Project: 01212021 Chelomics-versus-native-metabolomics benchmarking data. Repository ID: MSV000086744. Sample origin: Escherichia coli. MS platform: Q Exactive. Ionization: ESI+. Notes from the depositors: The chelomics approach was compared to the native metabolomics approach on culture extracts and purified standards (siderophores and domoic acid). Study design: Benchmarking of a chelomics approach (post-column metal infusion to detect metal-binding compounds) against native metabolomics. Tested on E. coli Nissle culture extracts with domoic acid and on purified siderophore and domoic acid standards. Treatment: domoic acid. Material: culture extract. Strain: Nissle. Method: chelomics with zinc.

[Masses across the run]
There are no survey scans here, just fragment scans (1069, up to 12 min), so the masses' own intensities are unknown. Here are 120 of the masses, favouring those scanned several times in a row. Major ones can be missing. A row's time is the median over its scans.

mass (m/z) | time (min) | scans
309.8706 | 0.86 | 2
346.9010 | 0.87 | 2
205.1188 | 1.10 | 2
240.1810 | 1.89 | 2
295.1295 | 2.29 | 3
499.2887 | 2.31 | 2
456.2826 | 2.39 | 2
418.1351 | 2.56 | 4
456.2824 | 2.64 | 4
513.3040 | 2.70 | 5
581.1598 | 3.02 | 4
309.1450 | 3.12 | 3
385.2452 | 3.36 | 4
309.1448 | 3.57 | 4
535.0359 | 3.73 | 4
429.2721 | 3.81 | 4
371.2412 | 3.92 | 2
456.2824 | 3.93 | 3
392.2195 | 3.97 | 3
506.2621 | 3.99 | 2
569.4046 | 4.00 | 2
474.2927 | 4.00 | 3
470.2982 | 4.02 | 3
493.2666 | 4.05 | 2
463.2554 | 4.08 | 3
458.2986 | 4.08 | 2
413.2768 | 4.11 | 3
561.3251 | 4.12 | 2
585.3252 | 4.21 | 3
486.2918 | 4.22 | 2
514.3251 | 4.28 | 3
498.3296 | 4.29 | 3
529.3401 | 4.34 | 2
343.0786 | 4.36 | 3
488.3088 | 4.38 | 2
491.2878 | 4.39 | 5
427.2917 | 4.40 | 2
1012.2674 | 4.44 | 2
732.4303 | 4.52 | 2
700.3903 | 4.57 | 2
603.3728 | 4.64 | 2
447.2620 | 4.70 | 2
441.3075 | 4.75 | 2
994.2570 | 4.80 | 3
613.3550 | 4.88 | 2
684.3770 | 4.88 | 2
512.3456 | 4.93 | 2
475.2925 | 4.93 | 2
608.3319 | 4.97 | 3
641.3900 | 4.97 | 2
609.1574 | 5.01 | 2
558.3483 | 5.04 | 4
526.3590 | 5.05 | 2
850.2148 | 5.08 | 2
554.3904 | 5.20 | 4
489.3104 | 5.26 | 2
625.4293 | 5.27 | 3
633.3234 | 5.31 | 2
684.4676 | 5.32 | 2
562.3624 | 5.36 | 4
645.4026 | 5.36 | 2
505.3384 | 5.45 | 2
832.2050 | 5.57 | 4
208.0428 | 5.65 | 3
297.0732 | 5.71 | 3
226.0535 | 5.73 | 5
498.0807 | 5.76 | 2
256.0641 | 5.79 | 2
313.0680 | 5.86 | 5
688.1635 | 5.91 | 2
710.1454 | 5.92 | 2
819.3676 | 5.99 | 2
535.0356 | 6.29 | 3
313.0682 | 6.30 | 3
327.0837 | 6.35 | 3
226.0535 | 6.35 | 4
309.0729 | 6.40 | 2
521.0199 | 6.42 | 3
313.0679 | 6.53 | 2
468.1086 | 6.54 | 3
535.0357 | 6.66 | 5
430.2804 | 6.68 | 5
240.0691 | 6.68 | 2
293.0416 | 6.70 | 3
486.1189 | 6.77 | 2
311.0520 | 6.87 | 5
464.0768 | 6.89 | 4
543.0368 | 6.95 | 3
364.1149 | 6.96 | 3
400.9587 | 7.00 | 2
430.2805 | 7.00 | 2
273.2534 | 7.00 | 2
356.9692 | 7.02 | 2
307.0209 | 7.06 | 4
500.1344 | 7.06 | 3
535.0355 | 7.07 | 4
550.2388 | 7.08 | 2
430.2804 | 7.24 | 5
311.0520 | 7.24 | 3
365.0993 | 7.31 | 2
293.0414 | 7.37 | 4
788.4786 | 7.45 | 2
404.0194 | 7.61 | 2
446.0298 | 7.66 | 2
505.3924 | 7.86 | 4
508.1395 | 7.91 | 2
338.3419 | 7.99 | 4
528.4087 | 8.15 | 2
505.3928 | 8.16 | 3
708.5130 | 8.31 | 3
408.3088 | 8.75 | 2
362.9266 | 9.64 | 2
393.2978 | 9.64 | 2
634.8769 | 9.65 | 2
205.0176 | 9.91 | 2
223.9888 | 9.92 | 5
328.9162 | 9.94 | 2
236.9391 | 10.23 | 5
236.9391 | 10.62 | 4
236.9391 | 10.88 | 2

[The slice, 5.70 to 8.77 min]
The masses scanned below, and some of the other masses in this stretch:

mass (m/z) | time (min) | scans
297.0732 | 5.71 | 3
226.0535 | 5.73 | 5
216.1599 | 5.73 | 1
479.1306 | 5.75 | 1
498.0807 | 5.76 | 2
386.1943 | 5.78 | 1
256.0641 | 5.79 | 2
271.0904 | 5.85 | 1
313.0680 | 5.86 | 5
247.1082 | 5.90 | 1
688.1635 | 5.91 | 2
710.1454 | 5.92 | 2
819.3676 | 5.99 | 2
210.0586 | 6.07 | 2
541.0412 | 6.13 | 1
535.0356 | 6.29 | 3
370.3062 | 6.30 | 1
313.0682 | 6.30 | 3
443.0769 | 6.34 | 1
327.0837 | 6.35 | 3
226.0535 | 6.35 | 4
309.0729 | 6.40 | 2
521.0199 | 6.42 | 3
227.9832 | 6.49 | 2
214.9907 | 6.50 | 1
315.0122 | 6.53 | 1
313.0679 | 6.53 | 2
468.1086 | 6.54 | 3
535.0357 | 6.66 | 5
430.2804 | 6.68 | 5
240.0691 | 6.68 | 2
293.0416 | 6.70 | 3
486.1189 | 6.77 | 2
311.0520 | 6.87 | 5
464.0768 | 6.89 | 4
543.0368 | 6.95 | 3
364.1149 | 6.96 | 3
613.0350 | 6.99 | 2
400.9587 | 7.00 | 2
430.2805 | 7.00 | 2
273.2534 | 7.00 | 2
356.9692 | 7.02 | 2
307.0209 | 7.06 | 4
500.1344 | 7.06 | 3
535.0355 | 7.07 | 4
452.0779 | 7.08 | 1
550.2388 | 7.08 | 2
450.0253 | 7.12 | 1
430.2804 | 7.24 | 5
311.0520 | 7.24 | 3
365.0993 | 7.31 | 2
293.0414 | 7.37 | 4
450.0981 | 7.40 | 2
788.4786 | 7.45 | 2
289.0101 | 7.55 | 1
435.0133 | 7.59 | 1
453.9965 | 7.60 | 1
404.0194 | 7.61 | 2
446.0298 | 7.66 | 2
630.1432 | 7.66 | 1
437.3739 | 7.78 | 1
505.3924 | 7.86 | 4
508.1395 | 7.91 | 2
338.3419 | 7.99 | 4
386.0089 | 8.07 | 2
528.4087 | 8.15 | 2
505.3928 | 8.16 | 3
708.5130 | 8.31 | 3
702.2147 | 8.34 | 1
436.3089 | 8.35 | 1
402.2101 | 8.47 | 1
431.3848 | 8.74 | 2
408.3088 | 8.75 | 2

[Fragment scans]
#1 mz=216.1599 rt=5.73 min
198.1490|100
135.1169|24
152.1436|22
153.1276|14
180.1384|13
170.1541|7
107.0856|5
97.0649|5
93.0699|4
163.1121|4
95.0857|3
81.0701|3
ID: Likely formula C11H21NO3 ([M+H]+, ion C11H22NO3+). Confidence 1.00.
Chance of each structure for C11H21NO3 [M+H]+:
0.19 11-amino-11-oxoundecanoic acid, NC(=O)CCCCCCCCCC(=O)O (in silico)
0.03 11-amino-2-oxoundecanoic acid, NCCCCCCCCCC(=O)C(=O)O
0.78 something else
Peaks:
198.1490 = C11H20NO2+ loss of H2O
180.1384 = C11H18NO+ loss of 2 H2O
170.1541 = C10H20NO+ loss of CH2O2
163.1121 = C11H15O+ loss of 2 H2O + NH3
153.1276 = C10H17O+ loss of CH5NO2
152.1436 = C10H18N+ loss of CH2O2 + H2O
135.1169 = C10H15+
107.0856 = C8H11+
97.0649 = C6H9O+
93.0699 = C7H9+

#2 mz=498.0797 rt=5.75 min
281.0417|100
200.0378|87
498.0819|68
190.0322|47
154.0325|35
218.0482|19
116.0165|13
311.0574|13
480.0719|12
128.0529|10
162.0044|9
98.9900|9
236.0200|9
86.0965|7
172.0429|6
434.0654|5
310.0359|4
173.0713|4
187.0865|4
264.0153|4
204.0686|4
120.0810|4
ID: Level 4: C18H14F3N7O5S | [M+H]+.
Peaks:
498.0819 = precursor
480.0719 = C18H13F3N7O4S+ loss of H2O
434.0654 = C17H11F3N7O2S+ loss of CH2O2 + H2O
187.0865 = C11H11N2O+
98.9900 = C4H3OS+

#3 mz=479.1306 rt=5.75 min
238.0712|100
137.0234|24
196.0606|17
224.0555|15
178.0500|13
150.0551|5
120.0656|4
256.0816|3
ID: The ion is C21H23N2O11+. Confidence 1.00. Class: Peptidomimetics.
Peaks:
238.0712 = C11H12NO5+
224.0555 = C10H10NO5+
196.0606 = C9H10NO4+
178.0500 = C9H8NO3+
150.0551 = C8H8NO2+
137.0234 = C7H5O3+

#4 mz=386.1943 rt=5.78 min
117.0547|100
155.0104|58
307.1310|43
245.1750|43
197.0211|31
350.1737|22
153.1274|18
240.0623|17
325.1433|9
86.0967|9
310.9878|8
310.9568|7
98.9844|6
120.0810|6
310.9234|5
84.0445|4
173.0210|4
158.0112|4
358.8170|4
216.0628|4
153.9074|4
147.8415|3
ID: Tentative formulas, best first: C15H33NO8P+, score 0.51. Assuming C15H33NO8P+: assigned product ions: 350.1737 C15H29NO6P+, 307.1310 C13H24O6P+, 245.1750 C13H25O4+, 240.0623 C7H15NO6P+, 197.0211 C5H10O6P+, 173.0210 C3H10O6P+, 155.0104 C3H8O5P+, 153.1274 C10H17O+, 120.0810 C8H10N+, 117.0547 C5H9O3+, 98.9844 H4O4P+, 86.0967 C5H12N+, 84.0445 C4H6NO+. Precursor loses 2 H2O to 350.1737, C2H8NO4P to 245.1750.

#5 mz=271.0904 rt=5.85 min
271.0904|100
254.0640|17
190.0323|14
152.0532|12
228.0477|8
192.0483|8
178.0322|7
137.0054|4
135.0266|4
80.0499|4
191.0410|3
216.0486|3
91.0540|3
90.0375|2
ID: Likely formula C15H14N2OS ([M+H]+, ion C15H15N2OS+). Confidence 0.71.
Peaks:
271.0904 = precursor
254.0640 = C15H12NOS+ loss of NH3
228.0477 = C13H10NOS+ loss of C2H5N
216.0486 = C12H10NOS+ loss of C3H5N
192.0483 = C10H10NOS+ loss of C5H5N
191.0410 = C10H9NOS+•
190.0323 = C10H8NOS+ loss of C5H7N
178.0322 = C9H8NOS+ loss of C6H7N
152.0532 = C8H10NS+
137.0054 = C7H5OS+
135.0266 = C8H7S+
91.0540 = C7H7+
90.0375 = C3H8NS+
80.0499 = C5H6N+

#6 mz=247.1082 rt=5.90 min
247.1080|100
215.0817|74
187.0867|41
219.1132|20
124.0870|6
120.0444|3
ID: Likely formula C13H14N2O3 ([M+H]+, ion C13H15N2O3+). Confidence 0.85.
Chance of each structure for C13H14N2O3 [M+H]+:
0.21 COC1CC2C(=O)Nc3ccccc3C(=O)N2C1
0.08 COC1CCN2C(=O)c3ccccc3NC(=O)C12
0.71 something else
Peaks:
247.1080 = precursor
219.1132 = C12H15N2O2+ loss of CO
215.0817 = C12H11N2O2+ loss of CH4O
187.0867 = C11H11N2O+ loss of C2H4O2

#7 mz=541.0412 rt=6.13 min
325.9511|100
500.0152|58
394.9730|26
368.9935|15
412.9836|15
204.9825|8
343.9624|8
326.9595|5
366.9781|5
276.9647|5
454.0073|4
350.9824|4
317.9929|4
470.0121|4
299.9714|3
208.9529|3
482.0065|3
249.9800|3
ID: Likely inorganic or metal-containing ion. Confidence 0.80.

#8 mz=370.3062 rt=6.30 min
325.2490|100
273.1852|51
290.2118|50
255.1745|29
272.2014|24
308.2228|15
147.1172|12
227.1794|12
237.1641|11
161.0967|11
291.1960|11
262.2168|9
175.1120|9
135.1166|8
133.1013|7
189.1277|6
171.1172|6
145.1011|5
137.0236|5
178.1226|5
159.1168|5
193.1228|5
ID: Precursor loses C2H7N to 325.2490. By mass alone: 147.1172 C11H15+, 145.1011 C11H13+, 135.1166 C10H15+, 133.1013 C10H13+.

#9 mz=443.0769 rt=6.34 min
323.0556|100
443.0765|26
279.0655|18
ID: Tentative formulas, best first: C25H15O8+, score 0.69; C17H19N2O10S+, score 0.14. If right, neutral C25H14O8, [M+H]+. Assuming C25H15O8+: peaks explained: 323.0556 C18H11O6+, 279.0655 C17H11O4+.

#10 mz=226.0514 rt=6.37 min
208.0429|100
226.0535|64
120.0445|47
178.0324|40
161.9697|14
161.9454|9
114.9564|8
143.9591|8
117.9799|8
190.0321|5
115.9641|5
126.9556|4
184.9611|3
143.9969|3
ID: Likely formula C10H11NO3S ([M+H]+, ion C10H12NO3S+). Confidence 0.71.
Peaks:
226.0535 = precursor
208.0429 = C10H10NO2S+ loss of H2O
190.0321 = C10H8NOS+ loss of 2 H2O
178.0324 = C9H8NOS+ loss of CH4O2
120.0445 = C7H6NO+

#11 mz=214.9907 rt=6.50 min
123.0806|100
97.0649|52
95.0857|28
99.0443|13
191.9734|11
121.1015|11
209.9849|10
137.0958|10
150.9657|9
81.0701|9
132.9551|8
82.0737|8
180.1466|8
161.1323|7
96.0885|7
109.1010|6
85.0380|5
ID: No confident match or formula.

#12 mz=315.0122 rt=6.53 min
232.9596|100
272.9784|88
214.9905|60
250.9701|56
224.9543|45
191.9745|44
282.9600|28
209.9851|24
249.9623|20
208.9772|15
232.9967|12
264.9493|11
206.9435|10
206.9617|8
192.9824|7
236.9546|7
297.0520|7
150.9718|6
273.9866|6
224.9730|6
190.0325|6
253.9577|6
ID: Likely inorganic or metal-containing ion. Confidence 0.80.

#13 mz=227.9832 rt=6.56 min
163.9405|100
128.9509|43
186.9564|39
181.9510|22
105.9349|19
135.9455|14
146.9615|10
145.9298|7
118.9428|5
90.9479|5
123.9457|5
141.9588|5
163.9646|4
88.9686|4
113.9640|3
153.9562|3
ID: Likely inorganic or metal-containing ion. Confidence 0.80.

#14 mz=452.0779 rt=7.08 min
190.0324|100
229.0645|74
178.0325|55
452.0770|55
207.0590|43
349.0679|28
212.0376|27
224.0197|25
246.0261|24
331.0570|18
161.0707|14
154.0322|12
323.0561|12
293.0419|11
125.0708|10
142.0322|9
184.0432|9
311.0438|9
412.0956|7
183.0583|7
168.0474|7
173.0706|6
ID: Likely formula C19H21N3O4S3 ([M+H]+, ion C19H22N3O4S3+). Confidence 0.83. Class: Carboxylic acids and derivatives.
Peaks:
452.0770 = precursor
349.0679 = C16H17N2O3S2+
331.0570 = C16H15N2O2S2+
293.0419 = C13H13N2O2S2+
246.0261 = C9H12NO3S2+
224.0197 = C10H10NOS2+
212.0376 = C9H10NO3S+
207.0590 = C10H11N2OS+
190.0324 = C10H8NOS+
184.0432 = C8H10NO2S+
183.0583 = C8H11N2OS+
178.0325 = C9H8NOS+
173.0706 = C10H9N2O+
168.0474 = C8H10NOS+
161.0707 = C9H9N2O+
154.0322 = C7H8NOS+
142.0322 = C6H8NOS+
125.0708 = C6H9N2O+

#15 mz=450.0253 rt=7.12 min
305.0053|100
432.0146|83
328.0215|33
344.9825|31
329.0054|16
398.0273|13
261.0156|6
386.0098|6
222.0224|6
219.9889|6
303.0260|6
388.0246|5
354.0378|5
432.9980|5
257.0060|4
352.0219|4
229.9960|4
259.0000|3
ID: Tentative formulas, best first: C17H12N3O10S+, score 0.24; C20H13NNaO8S+, score 0.15. Precursor loses H2O to 432.0146.

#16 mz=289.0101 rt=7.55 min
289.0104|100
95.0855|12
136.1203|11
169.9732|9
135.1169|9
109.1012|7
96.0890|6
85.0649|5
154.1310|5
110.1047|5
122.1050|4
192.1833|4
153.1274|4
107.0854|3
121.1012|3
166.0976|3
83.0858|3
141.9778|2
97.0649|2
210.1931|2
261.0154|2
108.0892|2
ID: The ion is C13H9N2O2S2+. Another ion of the same compound would help confirm this.

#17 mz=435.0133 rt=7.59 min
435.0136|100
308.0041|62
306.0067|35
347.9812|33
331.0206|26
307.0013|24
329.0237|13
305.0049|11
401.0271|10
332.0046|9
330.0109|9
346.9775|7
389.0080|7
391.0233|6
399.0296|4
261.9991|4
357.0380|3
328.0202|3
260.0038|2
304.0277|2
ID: Tentative formulas, best first: C17H11N2O10S+, score 0.34. Precursor loses CO2 to 391.0233, CH2O2 to 389.0080.

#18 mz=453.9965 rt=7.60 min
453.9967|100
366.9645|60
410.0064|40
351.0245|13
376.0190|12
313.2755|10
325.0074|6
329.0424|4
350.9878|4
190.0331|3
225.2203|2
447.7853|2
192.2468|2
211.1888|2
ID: Tentative formulas, best first: C18H17BrNO6S+, score 0.14. Precursor loses CO2 to 410.0064.

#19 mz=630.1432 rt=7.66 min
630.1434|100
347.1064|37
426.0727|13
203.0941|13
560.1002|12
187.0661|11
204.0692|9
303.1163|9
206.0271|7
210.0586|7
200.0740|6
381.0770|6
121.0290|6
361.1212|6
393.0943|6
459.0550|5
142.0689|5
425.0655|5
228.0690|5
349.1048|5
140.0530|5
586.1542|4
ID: Precursor loses CO2 to 586.1542.

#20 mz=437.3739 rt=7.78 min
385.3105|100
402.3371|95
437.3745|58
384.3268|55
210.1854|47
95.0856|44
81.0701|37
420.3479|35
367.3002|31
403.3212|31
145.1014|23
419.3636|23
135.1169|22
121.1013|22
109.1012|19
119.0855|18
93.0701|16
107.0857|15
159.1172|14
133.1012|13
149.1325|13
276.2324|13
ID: Tentative formulas, best first: C26H49N2O3+, score 0.95. If right, neutral C26H48N2O3, [M+H]+. Assuming C26H49N2O3+: fragments: 420.3479 C26H46NO3+, 419.3636 C26H47N2O2+, 402.3371 C26H44NO2+, 384.3268 C26H42NO+, 276.2324 C18H30NO+, 210.1854 C13H24NO+, 159.1172 C12H15+, 149.1325 C11H17+, 145.1014 C11H13+, 135.1169 C10H15+, 133.1012 C10H13+, 121.1013 C9H13+, 119.0855 C9H11+, 109.1012 C8H13+, 107.0857 C8H11+, 95.0856 C7H11+, 93.0701 C7H9+, 81.0701 C6H9+. Precursor loses NH3 to 420.3479, H2O to 419.3636, H2O + NH3 to 402.3371.

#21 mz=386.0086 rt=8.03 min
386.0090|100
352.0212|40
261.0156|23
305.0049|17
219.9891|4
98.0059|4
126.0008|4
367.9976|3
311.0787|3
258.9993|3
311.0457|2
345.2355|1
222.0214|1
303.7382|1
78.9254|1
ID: Tentative formulas, best first: C15H13ClNO7S+, score 0.11. Precursor loses H2S to 352.0212.

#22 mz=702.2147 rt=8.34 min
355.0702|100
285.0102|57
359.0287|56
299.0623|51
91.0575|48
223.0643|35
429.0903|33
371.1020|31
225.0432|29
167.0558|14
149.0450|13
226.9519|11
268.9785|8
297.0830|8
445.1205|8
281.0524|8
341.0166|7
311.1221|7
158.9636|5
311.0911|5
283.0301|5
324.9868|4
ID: Likely siloxane background ion. Confidence 0.95.

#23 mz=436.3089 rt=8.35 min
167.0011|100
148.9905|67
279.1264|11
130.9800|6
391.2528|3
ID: Likely formula C22H42O5S ([M+NH4]+, ion C22H46NO5S+). Confidence 0.73.
Peaks:
279.1264 = C12H23O5S+
167.0011 = C4H7O5S+
148.9905 = C4H5O4S+
130.9800 = C4H3O3S+

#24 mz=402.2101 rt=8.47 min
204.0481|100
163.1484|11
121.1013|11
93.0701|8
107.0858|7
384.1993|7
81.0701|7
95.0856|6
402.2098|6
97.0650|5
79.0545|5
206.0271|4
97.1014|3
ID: Ion formula probably C23H32NO3S+. Confidence 0.64.
Peaks:
402.2098 = precursor
384.1993 = C23H30NO2S+ loss of H2O
204.0481 = C11H10NOS+
163.1484 = C12H19+
121.1013 = C9H13+
107.0858 = C8H11+
97.0650 = C6H9O+
95.0856 = C7H11+
93.0701 = C7H9+
81.0701 = C6H9+
79.0545 = C6H7+

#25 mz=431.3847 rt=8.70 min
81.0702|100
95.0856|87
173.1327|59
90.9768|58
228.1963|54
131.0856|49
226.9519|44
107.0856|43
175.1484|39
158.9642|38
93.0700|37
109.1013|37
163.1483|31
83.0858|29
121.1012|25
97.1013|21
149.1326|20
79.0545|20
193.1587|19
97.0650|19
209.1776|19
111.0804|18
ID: Tentative formulas, best first: C24H51N2O4+, score 0.38. By mass alone: 173.1327 C13H17+, 163.1483 C12H19+, 149.1326 C11H17+, 131.0856 C10H11+, 121.1012 C9H13+, 109.1013 C8H13+, 107.0856 C8H11+, 97.1013 C7H13+, 97.0650 C6H9O+, 95.0856 C7H11+, 93.0700 C7H9+, 83.0858 C6H11+, 81.0702 C6H9+, 79.0545 C6H7+.

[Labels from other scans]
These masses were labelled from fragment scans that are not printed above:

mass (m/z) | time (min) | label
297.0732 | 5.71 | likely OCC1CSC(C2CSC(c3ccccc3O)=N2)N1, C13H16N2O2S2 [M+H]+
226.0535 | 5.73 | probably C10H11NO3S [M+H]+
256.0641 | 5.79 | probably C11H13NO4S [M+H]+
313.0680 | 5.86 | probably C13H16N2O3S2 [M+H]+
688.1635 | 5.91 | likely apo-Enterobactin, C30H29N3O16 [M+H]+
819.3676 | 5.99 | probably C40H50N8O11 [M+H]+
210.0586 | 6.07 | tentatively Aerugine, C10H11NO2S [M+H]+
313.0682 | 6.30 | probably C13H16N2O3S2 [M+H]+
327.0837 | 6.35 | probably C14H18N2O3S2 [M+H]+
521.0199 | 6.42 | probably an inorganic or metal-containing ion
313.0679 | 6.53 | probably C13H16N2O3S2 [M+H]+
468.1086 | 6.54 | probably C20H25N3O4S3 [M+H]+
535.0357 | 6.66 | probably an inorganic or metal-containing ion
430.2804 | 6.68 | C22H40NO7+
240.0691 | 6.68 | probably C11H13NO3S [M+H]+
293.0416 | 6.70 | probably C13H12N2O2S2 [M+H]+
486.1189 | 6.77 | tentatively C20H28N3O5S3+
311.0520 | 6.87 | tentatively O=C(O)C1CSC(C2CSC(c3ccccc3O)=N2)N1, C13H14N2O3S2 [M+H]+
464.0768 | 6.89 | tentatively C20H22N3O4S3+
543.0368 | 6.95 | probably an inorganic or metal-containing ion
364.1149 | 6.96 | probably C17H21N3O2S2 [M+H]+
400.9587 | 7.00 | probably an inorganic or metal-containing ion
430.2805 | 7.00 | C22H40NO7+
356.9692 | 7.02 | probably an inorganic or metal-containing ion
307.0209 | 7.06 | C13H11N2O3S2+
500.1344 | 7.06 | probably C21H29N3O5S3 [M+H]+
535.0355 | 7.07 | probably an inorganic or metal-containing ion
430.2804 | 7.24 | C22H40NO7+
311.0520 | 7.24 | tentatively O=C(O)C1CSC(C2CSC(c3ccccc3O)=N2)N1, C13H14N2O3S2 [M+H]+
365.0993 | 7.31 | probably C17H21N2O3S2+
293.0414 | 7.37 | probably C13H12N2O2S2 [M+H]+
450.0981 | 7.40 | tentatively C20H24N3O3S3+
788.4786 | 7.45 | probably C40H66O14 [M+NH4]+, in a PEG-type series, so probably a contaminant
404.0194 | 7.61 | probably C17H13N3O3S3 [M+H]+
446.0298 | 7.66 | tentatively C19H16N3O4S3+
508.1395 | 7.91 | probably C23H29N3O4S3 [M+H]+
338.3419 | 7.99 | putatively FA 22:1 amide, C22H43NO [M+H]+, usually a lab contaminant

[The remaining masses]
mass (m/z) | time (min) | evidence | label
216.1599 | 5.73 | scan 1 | probably C11H21NO3 [M+H]+
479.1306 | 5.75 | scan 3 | C21H23N2O11+
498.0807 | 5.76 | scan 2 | probably C18H14F3N7O5S [M+H]+
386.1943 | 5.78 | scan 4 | no label
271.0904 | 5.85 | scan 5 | probably C15H14N2OS [M+H]+
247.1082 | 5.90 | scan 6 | probably C13H14N2O3 [M+H]+
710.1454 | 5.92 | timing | probably [M+Na]+ of the molecule that gives 688.1635 (likely apo-Enterobactin)
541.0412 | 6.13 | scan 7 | probably an inorganic or metal-containing ion
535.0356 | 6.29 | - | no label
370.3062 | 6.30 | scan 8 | no label
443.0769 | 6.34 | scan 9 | no label
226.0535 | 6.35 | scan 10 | probably C10H11NO3S [M+H]+
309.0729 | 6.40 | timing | probably [M+H-H2O]+ of the molecule that gives 327.0837 (C14H18N2O3S2)
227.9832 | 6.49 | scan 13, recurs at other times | probably an inorganic or metal-containing ion (perhaps background, or a peak's tail)
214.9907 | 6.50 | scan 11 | no label
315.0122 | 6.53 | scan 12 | probably an inorganic or metal-containing ion
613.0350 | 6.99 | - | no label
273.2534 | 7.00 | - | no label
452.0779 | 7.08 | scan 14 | probably C19H21N3O4S3 [M+H]+
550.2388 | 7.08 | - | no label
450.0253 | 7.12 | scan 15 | no label
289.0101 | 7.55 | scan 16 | probably C13H9N2O2S2+
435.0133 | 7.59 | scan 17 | no label
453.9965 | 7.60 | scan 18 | no label
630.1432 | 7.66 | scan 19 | no label
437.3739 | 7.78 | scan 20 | no label
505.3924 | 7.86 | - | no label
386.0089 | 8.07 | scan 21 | no label
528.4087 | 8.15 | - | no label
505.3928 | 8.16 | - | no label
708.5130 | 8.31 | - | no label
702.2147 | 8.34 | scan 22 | probably a siloxane background ion
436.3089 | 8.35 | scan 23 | probably C22H42O5S [M+NH4]+
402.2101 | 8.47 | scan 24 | tentatively C23H32NO3S+
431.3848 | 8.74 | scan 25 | no label
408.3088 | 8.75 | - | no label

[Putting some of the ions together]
- At 5.91 min, 2 masses probably come from one molecule, likely apo-Enterobactin (C30H29N3O16): 688.1635 [M+H]+ and 710.1454 [M+Na]+.
- At 6.35 min, 2 masses probably come from one molecule, C14H18N2O3S2: 327.0837 [M+H]+ and 309.0729 [M+H-H2O]+.